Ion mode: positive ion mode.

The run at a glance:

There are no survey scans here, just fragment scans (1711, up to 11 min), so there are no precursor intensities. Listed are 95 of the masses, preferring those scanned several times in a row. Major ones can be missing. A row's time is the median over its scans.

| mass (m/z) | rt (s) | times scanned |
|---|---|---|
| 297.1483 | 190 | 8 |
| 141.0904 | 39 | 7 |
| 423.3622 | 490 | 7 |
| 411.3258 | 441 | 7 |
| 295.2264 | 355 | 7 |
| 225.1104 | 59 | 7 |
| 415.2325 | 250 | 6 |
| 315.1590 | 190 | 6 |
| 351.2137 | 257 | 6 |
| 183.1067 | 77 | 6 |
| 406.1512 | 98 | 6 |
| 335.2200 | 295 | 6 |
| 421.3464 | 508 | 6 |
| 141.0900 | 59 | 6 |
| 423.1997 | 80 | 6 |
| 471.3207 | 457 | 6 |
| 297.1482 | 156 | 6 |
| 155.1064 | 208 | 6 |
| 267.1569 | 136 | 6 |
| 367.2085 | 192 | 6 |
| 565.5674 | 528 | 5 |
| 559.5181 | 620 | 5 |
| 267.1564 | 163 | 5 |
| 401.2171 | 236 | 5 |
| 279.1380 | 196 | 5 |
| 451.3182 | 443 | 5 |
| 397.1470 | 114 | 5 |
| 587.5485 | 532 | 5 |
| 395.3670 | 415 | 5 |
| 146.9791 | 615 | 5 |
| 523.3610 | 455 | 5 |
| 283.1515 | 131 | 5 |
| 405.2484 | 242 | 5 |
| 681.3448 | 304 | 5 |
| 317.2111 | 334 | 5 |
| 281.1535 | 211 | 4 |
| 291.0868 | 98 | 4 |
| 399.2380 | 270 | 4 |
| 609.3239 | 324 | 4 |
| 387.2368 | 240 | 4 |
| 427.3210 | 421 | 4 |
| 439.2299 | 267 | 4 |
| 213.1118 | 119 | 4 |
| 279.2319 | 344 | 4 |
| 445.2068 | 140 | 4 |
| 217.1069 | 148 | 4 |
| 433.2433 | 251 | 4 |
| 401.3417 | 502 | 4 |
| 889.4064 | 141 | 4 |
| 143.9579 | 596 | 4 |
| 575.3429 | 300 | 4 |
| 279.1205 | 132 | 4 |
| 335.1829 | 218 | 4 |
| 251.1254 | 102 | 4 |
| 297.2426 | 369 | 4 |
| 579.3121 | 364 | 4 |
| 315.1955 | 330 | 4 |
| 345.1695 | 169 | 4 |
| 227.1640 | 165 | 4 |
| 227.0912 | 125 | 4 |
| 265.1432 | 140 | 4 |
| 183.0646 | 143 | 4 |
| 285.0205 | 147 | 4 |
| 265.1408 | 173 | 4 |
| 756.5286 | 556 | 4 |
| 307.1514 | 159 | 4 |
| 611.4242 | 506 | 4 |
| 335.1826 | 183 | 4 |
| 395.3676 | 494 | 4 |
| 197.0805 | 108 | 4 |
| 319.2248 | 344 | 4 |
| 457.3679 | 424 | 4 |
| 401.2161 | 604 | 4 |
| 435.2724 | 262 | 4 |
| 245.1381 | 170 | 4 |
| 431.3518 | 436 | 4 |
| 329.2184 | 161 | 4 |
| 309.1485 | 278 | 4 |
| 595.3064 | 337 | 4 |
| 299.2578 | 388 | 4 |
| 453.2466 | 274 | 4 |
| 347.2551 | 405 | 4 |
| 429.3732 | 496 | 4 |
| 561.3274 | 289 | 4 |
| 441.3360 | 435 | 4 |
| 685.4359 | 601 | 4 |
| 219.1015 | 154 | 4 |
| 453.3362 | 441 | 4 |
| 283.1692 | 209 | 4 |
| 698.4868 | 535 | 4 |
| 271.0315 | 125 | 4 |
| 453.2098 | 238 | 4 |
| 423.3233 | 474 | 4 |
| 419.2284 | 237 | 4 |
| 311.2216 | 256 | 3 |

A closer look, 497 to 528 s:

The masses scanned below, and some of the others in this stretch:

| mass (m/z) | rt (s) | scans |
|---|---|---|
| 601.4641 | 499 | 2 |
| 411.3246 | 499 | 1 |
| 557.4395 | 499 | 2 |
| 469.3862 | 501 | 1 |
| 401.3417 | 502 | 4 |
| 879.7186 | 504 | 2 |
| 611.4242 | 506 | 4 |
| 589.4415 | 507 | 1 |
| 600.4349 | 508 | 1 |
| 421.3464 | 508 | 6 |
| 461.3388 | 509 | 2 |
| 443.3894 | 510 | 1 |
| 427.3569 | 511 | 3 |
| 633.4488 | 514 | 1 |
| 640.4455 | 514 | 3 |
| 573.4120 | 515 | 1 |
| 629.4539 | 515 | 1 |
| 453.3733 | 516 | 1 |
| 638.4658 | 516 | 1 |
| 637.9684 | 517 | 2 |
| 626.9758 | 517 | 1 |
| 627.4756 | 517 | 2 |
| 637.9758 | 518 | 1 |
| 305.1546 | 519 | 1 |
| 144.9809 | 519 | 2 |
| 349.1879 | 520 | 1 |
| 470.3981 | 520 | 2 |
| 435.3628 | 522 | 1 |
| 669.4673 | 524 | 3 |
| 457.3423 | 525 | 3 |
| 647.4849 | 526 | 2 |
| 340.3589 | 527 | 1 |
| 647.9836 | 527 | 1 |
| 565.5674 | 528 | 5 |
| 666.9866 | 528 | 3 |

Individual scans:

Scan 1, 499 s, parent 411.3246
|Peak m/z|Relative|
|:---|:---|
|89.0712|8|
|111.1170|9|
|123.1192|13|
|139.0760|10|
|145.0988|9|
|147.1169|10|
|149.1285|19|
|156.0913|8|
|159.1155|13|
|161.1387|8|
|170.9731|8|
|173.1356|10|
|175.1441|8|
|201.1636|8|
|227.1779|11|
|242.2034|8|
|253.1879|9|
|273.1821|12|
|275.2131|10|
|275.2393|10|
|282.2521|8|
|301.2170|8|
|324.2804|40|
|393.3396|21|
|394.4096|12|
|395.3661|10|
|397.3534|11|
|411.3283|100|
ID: By mass alone: 161.1387 C6H17N4O+, 149.1285 C6H17N2O2+, 147.1169 C11H15+, 111.1170 C8H15+, 89.0712 C3H9N2O+.

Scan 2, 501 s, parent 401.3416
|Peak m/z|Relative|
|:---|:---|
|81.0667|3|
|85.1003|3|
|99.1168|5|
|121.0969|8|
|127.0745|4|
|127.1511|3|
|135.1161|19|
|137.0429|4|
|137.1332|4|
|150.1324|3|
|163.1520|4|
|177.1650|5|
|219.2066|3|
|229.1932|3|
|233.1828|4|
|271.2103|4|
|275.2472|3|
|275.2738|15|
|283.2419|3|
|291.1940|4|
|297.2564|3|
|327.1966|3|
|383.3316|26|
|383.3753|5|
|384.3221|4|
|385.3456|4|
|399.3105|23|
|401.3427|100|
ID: Ion C27H45O2+, likely [M+H]+ of C27H44O2; structure open.

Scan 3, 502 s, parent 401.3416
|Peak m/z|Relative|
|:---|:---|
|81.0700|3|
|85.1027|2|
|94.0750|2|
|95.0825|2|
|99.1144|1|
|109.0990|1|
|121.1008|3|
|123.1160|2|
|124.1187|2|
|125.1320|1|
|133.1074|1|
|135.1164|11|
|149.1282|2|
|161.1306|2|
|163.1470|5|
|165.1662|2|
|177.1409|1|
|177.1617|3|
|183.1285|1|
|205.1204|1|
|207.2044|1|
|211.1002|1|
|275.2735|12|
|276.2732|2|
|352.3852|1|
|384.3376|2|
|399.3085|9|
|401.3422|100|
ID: The ion is C27H45O2+.
Peak formulas, by exact mass:
  401.3422 precursor
  384.3376 C27H44O+•
  275.2735 C20H35+
  163.1470 C12H19+
  135.1164 C10H15+
  125.1320 C9H17+
  123.1160 C9H15+
  121.1008 C9H13+
  81.0700 C6H9+
Ranked candidates for C27H44O2 [M+H]+:
  Calcidiol, C=C1CCC(O)CC1=CC=C1CCCC2(C)C1CCC2C(C)CCCC(C)(C)O, p=11%
  CC(C)CCCC(C)C1CCC2C3C(C)C=C4OC(=O)CCC4(C)C3CCC12C, p=7%
  C=C1CCC(O)CC1=CC=C1CCCC2(C)C1CCC2C(C)CCC(O)C(C)C, p=5%
  not listed, p=77%

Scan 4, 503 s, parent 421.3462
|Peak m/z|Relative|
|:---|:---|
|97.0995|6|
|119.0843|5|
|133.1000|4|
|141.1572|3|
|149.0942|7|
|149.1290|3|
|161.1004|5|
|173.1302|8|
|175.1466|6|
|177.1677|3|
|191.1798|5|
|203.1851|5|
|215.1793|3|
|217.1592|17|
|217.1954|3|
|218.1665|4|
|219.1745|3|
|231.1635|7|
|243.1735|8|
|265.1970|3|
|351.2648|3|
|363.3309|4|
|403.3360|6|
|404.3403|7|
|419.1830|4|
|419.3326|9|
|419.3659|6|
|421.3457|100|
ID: Tentative composition C30H45O+.

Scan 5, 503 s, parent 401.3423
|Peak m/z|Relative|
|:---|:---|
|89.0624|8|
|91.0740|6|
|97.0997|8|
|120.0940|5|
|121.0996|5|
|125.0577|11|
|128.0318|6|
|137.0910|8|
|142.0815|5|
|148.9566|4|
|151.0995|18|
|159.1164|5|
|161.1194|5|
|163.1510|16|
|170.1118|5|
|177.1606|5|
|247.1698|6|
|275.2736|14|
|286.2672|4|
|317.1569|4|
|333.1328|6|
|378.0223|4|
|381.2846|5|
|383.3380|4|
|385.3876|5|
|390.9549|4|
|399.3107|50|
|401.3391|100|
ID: The ion is C27H45O2+. A better scan would help confirm this.

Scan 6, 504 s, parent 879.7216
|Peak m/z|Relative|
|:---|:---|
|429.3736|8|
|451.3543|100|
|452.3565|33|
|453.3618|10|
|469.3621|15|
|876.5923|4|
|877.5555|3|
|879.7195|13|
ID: Tentative composition C58H96NaO4+.
Peak formulas, by exact mass:
  879.7195 precursor
  429.3736 C29H49O2+

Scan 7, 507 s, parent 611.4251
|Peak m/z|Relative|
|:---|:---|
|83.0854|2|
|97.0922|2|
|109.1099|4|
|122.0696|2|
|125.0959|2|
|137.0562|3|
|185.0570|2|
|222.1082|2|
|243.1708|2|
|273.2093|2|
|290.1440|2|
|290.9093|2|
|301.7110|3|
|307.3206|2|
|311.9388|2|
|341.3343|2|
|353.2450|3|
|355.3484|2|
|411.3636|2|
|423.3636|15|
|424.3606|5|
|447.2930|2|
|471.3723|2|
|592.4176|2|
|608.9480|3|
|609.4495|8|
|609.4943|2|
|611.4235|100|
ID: By mass alone: 125.0959 C8H13O+, 83.0854 C6H11+.

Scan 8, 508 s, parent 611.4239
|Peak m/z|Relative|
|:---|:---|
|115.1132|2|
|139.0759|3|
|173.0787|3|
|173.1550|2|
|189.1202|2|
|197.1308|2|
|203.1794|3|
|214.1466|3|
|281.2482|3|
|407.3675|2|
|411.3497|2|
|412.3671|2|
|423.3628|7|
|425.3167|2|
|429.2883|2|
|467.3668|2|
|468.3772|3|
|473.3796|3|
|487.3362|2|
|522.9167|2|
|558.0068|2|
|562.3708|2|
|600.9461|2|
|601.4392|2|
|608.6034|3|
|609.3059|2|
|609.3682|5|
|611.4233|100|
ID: By mass alone: 139.0759 C8H11O2+.

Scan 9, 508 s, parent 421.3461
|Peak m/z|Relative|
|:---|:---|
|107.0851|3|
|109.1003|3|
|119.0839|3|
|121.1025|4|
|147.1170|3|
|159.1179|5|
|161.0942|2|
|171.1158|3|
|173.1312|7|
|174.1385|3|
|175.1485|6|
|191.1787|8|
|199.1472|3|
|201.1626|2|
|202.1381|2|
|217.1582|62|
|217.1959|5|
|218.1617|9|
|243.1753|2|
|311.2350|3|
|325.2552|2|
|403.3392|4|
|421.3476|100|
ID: The ion is C30H45O+.
Peak formulas, by exact mass:
  421.3476 precursor
  311.2350 C22H31O+
  217.1582 C15H21O+
  199.1472 C15H19+
  191.1787 C14H23+
  175.1485 C13H19+
  173.1312 C13H17+
  171.1158 C13H15+
  147.1170 C11H15+
  109.1003 C8H13+
  107.0851 C8H11+

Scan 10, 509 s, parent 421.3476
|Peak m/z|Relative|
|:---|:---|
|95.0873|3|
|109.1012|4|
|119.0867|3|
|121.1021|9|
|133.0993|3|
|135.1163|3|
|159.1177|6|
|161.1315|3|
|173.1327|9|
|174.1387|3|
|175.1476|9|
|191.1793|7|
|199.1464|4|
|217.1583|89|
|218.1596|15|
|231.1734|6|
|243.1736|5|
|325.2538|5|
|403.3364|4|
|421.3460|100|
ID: The ion is C30H45O+.
Peak formulas, by exact mass:
  403.3364 C30H43+ (loss of H2O)
  243.1736 C17H23O+
  231.1734 C16H23O+
  217.1583 C15H21O+
  191.1793 C14H23+
  175.1476 C13H19+
  173.1327 C13H17+
  109.1012 C8H13+

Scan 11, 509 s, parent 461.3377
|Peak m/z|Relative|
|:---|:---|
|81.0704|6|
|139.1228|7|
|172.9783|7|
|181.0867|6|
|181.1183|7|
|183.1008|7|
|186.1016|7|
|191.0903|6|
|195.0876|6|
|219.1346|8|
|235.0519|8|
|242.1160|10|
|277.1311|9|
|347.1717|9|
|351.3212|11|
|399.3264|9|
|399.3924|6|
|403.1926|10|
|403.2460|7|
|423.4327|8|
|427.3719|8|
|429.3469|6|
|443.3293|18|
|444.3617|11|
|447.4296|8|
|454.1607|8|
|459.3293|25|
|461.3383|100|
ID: By mass alone: 139.1228 C8H15N2+, 81.0704 C6H9+.

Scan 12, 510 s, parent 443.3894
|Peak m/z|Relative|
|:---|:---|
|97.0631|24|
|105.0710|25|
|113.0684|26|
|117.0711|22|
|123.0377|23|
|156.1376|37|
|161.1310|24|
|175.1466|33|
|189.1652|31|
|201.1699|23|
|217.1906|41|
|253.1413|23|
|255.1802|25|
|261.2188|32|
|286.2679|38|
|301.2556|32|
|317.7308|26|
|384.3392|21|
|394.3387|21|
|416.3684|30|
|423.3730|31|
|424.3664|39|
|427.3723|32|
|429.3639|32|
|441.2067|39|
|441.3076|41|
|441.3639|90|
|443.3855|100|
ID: Tentative composition C30H51O2+. A better scan would help confirm this.

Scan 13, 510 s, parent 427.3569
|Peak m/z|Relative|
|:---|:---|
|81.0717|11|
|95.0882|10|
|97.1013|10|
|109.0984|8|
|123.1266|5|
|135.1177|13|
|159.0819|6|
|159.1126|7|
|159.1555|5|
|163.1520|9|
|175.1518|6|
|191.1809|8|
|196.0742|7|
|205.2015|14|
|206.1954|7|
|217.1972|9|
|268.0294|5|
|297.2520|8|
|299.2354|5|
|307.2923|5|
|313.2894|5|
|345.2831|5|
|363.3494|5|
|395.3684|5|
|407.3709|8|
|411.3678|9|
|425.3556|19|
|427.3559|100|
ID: Tentative composition C29H47O2+.

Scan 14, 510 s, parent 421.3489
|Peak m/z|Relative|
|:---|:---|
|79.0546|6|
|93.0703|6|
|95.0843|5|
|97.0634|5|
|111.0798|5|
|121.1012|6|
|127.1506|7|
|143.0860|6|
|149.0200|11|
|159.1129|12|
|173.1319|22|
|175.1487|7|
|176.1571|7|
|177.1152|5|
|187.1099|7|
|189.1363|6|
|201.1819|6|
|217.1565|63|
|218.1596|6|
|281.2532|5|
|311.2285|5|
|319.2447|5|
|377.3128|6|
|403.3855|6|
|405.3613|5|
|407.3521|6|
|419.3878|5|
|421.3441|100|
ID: By mass alone: 173.1319 C13H17+, 159.1129 C7H15N2O2+, 143.0860 C11H11+, 121.1012 C9H13+, 93.0703 C7H9+, 79.0546 C6H7+.

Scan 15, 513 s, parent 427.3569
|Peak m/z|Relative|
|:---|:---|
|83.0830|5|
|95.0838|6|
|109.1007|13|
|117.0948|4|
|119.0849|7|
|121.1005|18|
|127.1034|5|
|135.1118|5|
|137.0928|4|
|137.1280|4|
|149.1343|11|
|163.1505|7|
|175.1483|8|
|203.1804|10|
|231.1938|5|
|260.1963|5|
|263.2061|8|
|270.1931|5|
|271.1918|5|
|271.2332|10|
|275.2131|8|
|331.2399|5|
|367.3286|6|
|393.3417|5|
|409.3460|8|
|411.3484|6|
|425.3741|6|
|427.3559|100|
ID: The ion is C29H47O2+.

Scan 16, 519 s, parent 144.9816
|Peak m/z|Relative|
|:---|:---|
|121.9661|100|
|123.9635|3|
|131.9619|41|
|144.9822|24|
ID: Reads as inorganic or metal-containing ion.

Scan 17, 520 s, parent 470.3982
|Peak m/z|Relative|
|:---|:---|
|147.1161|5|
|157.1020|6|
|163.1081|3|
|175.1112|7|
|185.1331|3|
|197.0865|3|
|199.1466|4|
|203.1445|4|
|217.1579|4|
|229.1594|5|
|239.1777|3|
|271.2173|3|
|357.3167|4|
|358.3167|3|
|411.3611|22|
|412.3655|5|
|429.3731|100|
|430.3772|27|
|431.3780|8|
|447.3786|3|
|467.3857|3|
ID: Ranked ion formulas (unconfirmed): C31H52NO2+, score 0.63. The first would be C31H51NO2 as [M+H]+. Under C31H52NO2+: peaks explained: 429.3731 C29H49O2+, 411.3611 C29H47O+, 175.1112 C12H15O+, 147.1161 C11H15+.

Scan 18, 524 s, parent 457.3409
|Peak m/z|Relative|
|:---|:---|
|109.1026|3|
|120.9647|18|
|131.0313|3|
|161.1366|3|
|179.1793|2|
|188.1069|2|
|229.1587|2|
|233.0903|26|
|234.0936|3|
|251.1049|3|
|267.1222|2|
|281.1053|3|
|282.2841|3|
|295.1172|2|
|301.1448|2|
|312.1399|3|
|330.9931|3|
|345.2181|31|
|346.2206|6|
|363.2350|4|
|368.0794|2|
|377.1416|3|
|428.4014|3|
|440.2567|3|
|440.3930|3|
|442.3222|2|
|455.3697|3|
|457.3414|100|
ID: [M+Na]+ of C24H51O4P; best candidate, uncertain: Tris(2-ethylhexyl)phosphate, CCCCC(CC)COP(=O)(OCC(CC)CCCC)OCC(CC)CCCC.

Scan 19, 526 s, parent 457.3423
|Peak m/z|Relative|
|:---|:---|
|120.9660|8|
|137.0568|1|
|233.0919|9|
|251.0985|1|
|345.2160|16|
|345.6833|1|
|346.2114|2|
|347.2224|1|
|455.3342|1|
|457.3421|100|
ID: [M+Na]+ of C24H51O4P, probably Tris(2-ethylhexyl)phosphate, CCCCC(CC)COP(=O)(OCC(CC)CCCC)OCC(CC)CCCC.
Peak formulas, by exact mass:
  457.3421 precursor
  345.2160 C16H35NaO4P+
  233.0919 C8H19NaO4P+
Ranked candidates for C24H51O4P [M+Na]+:
  Tris(2-ethylhexyl)phosphate, CCCCC(CC)COP(=O)(OCC(CC)CCCC)OCC(CC)CCCC, p=83%
  trioctyl phosphate, CCCCCCCCOP(=O)(OCCCCCCCC)OCCCCCCCC, p=5%
  not listed, p=12%

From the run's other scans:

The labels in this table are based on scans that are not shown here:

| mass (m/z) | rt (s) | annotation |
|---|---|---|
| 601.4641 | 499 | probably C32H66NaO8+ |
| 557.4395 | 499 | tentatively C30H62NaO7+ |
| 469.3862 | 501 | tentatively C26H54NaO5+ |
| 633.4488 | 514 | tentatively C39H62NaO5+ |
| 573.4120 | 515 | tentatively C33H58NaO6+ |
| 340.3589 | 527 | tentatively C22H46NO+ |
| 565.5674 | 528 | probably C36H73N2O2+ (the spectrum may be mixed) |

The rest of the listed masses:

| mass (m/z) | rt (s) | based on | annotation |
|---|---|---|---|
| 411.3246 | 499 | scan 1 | not assigned |
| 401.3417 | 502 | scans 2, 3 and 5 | probably C27H44O2 [M+H]+ |
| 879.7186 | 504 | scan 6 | tentatively C58H96NaO4+ |
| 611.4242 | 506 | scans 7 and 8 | not assigned |
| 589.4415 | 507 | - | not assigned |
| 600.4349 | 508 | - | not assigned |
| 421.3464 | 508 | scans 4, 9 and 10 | tentatively C30H45O+ |
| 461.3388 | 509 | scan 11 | not assigned |
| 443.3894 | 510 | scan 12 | tentatively C30H51O2+ |
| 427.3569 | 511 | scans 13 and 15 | tentatively C29H47O2+ |
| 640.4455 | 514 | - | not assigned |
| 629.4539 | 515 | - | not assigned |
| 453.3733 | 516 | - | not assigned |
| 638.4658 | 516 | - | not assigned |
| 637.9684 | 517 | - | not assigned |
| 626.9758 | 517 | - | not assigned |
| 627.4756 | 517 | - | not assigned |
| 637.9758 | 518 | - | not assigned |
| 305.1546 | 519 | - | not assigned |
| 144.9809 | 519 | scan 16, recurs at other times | probably an inorganic or metal-containing ion (perhaps background, or a peak's tail) |
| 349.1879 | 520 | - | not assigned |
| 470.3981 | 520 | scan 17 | not assigned |
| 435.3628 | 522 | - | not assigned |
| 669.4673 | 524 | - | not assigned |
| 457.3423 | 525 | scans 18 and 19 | likely Tris(2-ethylhexyl)phosphate, C24H51O4P [M+Na]+, usually a lab contaminant |
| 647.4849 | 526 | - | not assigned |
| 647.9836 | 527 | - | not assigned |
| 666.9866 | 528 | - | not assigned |